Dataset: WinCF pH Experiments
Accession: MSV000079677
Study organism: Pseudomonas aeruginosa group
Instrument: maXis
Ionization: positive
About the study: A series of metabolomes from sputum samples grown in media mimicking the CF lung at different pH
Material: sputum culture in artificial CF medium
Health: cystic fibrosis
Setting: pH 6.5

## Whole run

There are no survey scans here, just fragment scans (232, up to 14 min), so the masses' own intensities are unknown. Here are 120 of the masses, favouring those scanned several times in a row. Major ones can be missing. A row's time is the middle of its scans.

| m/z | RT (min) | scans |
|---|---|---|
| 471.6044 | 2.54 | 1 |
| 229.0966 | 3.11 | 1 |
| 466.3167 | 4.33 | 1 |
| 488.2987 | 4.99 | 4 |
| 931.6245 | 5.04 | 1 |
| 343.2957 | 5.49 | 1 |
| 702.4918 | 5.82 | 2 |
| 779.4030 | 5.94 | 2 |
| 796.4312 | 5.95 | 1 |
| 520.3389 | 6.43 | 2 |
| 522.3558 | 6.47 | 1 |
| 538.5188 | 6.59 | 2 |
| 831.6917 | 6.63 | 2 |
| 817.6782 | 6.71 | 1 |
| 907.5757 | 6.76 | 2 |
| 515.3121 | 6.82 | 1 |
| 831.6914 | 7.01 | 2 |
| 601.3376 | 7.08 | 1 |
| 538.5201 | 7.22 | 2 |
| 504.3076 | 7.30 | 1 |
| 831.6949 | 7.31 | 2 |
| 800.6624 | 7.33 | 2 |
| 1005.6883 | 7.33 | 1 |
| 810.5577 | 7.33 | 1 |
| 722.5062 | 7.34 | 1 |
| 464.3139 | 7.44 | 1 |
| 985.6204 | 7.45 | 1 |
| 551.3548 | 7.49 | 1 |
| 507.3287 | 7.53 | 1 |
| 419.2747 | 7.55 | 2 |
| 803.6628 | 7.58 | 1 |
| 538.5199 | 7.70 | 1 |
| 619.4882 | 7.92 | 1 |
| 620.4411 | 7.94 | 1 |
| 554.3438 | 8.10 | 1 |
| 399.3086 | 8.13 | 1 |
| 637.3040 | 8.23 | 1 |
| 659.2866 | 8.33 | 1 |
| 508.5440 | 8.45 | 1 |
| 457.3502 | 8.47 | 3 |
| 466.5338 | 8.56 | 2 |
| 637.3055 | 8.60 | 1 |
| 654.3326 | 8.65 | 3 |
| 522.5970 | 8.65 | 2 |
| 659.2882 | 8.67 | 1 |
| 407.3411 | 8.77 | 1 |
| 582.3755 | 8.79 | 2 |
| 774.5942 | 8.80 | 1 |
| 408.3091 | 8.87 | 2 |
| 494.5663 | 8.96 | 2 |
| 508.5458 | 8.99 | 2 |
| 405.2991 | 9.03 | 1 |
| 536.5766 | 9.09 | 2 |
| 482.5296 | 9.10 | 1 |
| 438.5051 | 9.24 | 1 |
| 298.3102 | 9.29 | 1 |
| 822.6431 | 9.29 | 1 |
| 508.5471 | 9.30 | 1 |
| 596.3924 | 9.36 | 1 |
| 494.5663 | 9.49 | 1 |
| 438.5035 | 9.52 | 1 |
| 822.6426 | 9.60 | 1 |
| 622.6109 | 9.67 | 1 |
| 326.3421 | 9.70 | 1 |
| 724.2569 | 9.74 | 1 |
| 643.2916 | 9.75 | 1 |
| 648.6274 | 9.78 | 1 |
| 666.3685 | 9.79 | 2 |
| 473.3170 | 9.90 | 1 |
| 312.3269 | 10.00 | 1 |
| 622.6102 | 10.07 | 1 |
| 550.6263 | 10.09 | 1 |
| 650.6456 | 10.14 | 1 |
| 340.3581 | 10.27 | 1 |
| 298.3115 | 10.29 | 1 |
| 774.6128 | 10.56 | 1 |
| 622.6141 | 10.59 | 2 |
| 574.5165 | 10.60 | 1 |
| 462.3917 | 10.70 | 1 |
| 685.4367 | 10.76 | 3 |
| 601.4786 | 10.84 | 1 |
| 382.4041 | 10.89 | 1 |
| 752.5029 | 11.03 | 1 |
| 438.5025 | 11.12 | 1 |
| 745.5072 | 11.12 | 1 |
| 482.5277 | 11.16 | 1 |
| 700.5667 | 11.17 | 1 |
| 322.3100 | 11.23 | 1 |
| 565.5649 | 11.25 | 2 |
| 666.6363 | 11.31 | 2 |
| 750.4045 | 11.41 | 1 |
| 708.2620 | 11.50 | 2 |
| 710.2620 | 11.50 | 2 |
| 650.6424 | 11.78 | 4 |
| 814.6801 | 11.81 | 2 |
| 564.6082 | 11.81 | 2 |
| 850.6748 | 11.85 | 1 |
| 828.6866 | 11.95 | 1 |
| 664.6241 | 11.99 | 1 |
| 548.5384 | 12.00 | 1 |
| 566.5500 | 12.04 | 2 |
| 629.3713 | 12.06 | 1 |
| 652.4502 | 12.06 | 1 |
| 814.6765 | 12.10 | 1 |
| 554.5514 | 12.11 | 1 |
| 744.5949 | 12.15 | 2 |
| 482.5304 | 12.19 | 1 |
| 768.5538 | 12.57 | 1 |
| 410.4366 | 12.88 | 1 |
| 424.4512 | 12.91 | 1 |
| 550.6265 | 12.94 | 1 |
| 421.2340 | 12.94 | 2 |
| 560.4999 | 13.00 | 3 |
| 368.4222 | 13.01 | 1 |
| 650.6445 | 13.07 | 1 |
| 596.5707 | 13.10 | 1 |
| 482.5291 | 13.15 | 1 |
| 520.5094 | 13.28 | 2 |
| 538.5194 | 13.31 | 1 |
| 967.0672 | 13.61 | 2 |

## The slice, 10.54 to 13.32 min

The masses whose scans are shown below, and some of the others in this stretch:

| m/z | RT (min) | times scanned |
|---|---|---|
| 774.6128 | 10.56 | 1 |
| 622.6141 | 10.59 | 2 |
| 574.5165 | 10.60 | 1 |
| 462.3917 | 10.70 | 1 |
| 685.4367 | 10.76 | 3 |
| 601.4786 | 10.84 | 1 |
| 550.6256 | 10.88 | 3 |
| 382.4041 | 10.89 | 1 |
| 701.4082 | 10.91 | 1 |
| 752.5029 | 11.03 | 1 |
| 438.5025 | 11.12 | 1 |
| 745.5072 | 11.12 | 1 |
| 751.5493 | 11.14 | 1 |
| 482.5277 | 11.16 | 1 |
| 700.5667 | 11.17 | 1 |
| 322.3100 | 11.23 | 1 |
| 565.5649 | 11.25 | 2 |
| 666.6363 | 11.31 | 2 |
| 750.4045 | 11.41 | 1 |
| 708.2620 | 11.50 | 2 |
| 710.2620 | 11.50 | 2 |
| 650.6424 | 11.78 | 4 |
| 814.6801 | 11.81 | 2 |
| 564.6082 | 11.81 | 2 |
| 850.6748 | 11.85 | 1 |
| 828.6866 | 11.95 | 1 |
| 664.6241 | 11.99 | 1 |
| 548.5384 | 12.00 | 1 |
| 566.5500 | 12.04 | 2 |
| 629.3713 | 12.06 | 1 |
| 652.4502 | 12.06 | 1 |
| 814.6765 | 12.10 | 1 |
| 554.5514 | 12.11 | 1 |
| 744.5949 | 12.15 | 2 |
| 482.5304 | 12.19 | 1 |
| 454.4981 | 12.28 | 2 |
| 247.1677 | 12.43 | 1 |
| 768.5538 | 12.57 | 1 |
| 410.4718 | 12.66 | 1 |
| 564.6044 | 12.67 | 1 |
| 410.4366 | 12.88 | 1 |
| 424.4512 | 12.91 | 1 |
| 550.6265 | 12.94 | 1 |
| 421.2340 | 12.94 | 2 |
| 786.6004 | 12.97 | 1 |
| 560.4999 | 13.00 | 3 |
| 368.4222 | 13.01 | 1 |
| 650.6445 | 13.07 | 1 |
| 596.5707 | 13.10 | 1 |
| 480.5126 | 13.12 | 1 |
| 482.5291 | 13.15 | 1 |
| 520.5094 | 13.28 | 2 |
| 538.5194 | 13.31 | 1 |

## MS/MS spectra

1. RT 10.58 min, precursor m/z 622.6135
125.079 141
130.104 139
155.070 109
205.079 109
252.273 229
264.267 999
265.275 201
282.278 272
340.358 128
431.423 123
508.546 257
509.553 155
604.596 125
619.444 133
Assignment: ceramide; Cer 18:1;O2/22:0; C40H79NO3; [M+H]+.
Peak assignments: 508.546 C34H70NO+; 340.358 C22H46NO+; 282.278 C18H36NO+; 264.267 C18H34N+; 155.070 C8H11O3+

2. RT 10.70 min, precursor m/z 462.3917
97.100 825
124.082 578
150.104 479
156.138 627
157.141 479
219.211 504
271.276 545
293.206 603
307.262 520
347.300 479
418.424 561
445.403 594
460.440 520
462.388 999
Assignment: Best ion formula, uncertain: C27H53NNaO3+. This ion alone may not settle the call. Some main peaks are unassigned, so the spectrum may be mixed.

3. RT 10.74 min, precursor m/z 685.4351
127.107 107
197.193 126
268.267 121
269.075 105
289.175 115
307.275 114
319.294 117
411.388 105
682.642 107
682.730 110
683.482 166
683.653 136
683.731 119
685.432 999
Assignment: The ion is C42H63NaO4P+. This ion alone may not settle the call.

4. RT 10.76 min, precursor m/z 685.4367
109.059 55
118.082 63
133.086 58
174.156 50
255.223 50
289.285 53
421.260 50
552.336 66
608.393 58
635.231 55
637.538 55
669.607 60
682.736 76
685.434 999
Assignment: Best ion formula, uncertain: C42H63NaO4P+. This ion alone may not settle the call.

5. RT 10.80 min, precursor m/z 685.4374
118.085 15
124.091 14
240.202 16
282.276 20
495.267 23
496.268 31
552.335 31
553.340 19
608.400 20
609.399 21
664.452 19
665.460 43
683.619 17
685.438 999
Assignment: The ion is C42H63NaO4P+. This ion alone may not settle the call.

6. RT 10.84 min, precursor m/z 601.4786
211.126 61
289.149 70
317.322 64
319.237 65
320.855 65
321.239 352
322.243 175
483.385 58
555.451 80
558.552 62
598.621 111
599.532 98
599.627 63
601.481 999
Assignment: Best ion formula, uncertain: C36H66NaO5+. This ion alone may not settle the call.

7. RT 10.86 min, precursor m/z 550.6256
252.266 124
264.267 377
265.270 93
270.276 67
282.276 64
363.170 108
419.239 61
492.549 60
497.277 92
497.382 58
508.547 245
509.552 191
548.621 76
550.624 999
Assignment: Best ion formula, uncertain: C38H80N+. This scan alone may not settle the call.

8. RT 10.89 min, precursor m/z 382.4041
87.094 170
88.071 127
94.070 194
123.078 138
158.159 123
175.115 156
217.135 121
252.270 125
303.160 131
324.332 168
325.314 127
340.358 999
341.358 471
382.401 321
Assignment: Best ion formula, uncertain: C25H52NO+. Some main peaks are unassigned, so the spectrum may be mixed.

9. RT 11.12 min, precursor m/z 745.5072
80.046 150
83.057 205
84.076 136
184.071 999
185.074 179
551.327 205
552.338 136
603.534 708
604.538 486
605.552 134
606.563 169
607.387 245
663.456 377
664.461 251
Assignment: No confident match or formula.

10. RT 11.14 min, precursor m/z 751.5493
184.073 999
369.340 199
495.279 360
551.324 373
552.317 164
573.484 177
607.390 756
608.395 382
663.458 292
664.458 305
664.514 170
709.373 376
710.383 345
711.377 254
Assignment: No confident match or formula.

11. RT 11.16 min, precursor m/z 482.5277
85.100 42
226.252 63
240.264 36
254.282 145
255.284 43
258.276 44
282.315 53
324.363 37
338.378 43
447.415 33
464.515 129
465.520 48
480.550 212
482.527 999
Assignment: Best ion formula, uncertain: C32H68NO+. This scan alone may not settle the call.

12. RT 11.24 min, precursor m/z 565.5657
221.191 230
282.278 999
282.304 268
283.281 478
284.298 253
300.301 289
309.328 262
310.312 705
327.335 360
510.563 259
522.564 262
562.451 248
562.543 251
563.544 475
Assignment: Best ion formula, uncertain: C36H73N2O2+. This scan alone may not settle the call.

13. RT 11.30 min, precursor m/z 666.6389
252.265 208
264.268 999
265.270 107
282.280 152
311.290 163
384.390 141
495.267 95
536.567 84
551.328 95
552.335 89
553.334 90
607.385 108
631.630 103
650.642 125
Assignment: Likely the lipid Cer 42:1;O3 (C42H83NO4, [M+H]+).
Peak assignments: 282.280 C18H36NO+; 264.268 C18H34N+

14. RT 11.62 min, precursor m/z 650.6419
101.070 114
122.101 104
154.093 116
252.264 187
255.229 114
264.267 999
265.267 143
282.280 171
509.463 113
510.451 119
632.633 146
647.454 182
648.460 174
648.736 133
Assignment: ceramide; Cer 18:1;O2/24:0; C42H83NO3; [M+H]+.
Peak assignments: 632.633 C42H82NO2+; 282.280 C18H36NO+; 264.267 C18H34N+

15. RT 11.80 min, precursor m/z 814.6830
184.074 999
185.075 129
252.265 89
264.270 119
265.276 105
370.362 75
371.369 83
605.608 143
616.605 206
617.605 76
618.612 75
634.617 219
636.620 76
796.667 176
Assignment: A weak lead: SM 41:3;O2, C46H89N2O6P, [M+NH4]+.
Peak assignments: 796.667 C46H91N3O5P+; 617.605 C45H77+; 616.605 C41H78NO2+; 371.369 C27H47+; 264.270 C18H34N+

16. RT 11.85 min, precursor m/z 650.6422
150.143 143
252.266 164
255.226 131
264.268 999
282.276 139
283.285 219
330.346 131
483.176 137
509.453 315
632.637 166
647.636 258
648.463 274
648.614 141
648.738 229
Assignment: A weak lead: Cer 42:1;O2, C42H83NO3, [M+H]+. Some main peaks are unassigned, so the spectrum may be mixed.

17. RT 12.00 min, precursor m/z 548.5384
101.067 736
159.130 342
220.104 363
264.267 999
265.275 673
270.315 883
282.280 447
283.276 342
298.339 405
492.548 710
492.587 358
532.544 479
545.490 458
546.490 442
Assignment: Lipid: Cer 18:1;O2/18:0 (C36H71NO3, [M+H-H2O]+). Double-bond positions are not determined.
Peak assignments: 492.548 C34H70N+; 282.280 C18H36NO+; 270.315 C18H40N+; 264.267 C18H34N+

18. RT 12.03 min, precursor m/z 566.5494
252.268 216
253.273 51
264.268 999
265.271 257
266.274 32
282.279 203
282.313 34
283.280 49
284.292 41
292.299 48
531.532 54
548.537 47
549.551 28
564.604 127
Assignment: Level 3: Cer 18:1;O2/18:0 | C36H71NO3 | [M+H]+.
Peak assignments: 548.537 C36H70NO2+; 292.299 C20H38N+; 282.279 C18H36NO+; 264.268 C18H34N+; 252.268 C17H34N+

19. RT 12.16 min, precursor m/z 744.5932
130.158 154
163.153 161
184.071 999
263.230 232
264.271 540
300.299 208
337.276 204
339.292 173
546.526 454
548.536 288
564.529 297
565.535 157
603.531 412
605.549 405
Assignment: [M+H]+ of PC O-34:2, C42H82NO7P (rule-based lipid annotation).
Peak assignments: 605.549 C39H73O4+; 603.531 C39H71O4+; 565.535 C40H69O+; 548.536 C36H70NO2+; 546.526 C36H68NO2+; 339.292 C24H37N+•; 337.276 C24H35N+•

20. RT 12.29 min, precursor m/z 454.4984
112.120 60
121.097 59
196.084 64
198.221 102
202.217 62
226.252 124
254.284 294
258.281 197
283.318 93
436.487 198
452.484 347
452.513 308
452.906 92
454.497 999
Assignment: Best ion formula, uncertain: C30H64NO+.

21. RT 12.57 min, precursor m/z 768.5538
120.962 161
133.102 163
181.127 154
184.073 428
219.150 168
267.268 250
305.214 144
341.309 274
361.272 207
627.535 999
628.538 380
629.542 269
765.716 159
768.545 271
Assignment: The ion is C43H79NO8P+. Likely class: Glycerophospholipids.
Peak assignments: 768.545 precursor; 627.535 C41H71O4+; 361.272 C23H37O3+; 341.309 C24H39N+•; 305.214 C22H27N+•; 267.268 C18H35O+

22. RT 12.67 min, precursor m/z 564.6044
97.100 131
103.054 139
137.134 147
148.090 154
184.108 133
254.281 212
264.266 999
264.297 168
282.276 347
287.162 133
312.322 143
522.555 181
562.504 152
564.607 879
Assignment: Best ion formula, uncertain: C38H78NO+. This scan alone may not settle the call. Some main peaks are unassigned, so the spectrum may be mixed.

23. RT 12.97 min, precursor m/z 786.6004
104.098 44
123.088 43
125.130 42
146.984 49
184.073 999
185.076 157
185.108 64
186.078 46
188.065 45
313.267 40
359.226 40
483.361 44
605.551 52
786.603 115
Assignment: The ion is C44H85NO8P+.
Peak assignments: 786.603 precursor; 605.551 C39H73O4+; 483.361 C28H52O4P+; 146.984 C4H4O4P+

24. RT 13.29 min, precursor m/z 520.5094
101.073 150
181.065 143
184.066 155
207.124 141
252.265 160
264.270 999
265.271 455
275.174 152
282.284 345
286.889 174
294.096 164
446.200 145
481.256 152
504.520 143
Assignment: The fragments point to ceramide: Cer 18:1;O2/16:0, C34H67NO3, [M+H-H2O]+.
Peak assignments: 264.270 C18H34N+

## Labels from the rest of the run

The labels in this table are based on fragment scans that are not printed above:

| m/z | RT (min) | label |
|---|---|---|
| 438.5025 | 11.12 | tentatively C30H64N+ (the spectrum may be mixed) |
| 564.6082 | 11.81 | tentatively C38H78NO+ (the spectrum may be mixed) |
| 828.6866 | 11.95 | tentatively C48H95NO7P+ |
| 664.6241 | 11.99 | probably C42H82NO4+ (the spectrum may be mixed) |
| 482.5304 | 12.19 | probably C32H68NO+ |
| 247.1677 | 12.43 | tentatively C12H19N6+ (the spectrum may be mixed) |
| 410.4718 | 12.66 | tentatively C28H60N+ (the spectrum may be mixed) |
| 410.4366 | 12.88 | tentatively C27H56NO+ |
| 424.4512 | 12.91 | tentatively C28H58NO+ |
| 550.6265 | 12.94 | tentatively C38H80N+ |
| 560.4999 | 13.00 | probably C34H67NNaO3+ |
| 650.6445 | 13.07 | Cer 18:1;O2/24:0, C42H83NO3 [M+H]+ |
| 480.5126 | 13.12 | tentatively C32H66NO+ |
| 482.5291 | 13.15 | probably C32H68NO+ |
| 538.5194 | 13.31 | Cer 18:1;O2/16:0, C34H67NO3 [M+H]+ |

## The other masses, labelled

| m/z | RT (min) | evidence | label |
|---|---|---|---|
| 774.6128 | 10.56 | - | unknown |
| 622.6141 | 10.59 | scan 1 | Cer 18:1;O2/22:0, C40H79NO3 [M+H]+ |
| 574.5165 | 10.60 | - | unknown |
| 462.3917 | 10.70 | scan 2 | tentatively C27H53NNaO3+ (the spectrum may be mixed) |
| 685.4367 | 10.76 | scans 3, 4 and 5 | probably C42H63NaO4P+ |
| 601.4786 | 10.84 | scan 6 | tentatively C36H66NaO5+ |
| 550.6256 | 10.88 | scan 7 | tentatively C38H80N+ |
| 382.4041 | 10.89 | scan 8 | tentatively C25H52NO+ (the spectrum may be mixed) |
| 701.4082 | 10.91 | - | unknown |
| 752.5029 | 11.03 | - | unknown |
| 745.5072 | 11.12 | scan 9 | unknown |
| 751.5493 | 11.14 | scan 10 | unknown |
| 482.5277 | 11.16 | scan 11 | tentatively C32H68NO+ |
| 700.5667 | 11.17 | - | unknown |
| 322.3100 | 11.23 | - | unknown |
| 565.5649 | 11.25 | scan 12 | tentatively C36H73N2O2+ |
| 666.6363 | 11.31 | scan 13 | likely Cer 42:1;O3, C42H83NO4 [M+H]+ |
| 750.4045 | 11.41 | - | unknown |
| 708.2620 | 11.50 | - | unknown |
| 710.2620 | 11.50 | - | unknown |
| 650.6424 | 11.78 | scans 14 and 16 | Cer 18:1;O2/24:0, C42H83NO3 [M+H]+ |
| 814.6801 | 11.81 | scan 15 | tentatively SM 41:3;O2, C46H89N2O6P [M+NH4]+ |
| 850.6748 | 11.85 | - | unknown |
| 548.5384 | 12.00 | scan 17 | Cer 18:1;O2/18:0, C36H71NO3 [M+H-H2O]+ |
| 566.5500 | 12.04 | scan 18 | Cer 18:1;O2/18:0, C36H71NO3 [M+H]+ |
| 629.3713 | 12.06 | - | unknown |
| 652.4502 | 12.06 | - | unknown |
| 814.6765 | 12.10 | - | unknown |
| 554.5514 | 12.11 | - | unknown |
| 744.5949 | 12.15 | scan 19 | PC O-34:2, C42H82NO7P [M+H]+ |
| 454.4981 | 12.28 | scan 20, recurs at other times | tentatively C30H64NO+ (perhaps background, or a peak's tail) |
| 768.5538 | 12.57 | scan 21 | C43H79NO8P+ |
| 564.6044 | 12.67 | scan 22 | tentatively C38H78NO+ (the spectrum may be mixed) |
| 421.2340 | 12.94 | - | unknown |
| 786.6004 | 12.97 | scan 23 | C44H85NO8P+ |
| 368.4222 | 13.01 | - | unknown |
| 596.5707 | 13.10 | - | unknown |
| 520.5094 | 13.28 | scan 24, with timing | probably [M+H-H2O]+ of the molecule that gives 538.5194 (Cer 18:1;O2/16:0) |

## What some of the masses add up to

- At 13.31 min, 2 masses probably come from one molecule, Cer 18:1;O2/16:0 (C34H67NO3): 538.5194 [M+H]+ and 520.5094 [M+H-H2O]+.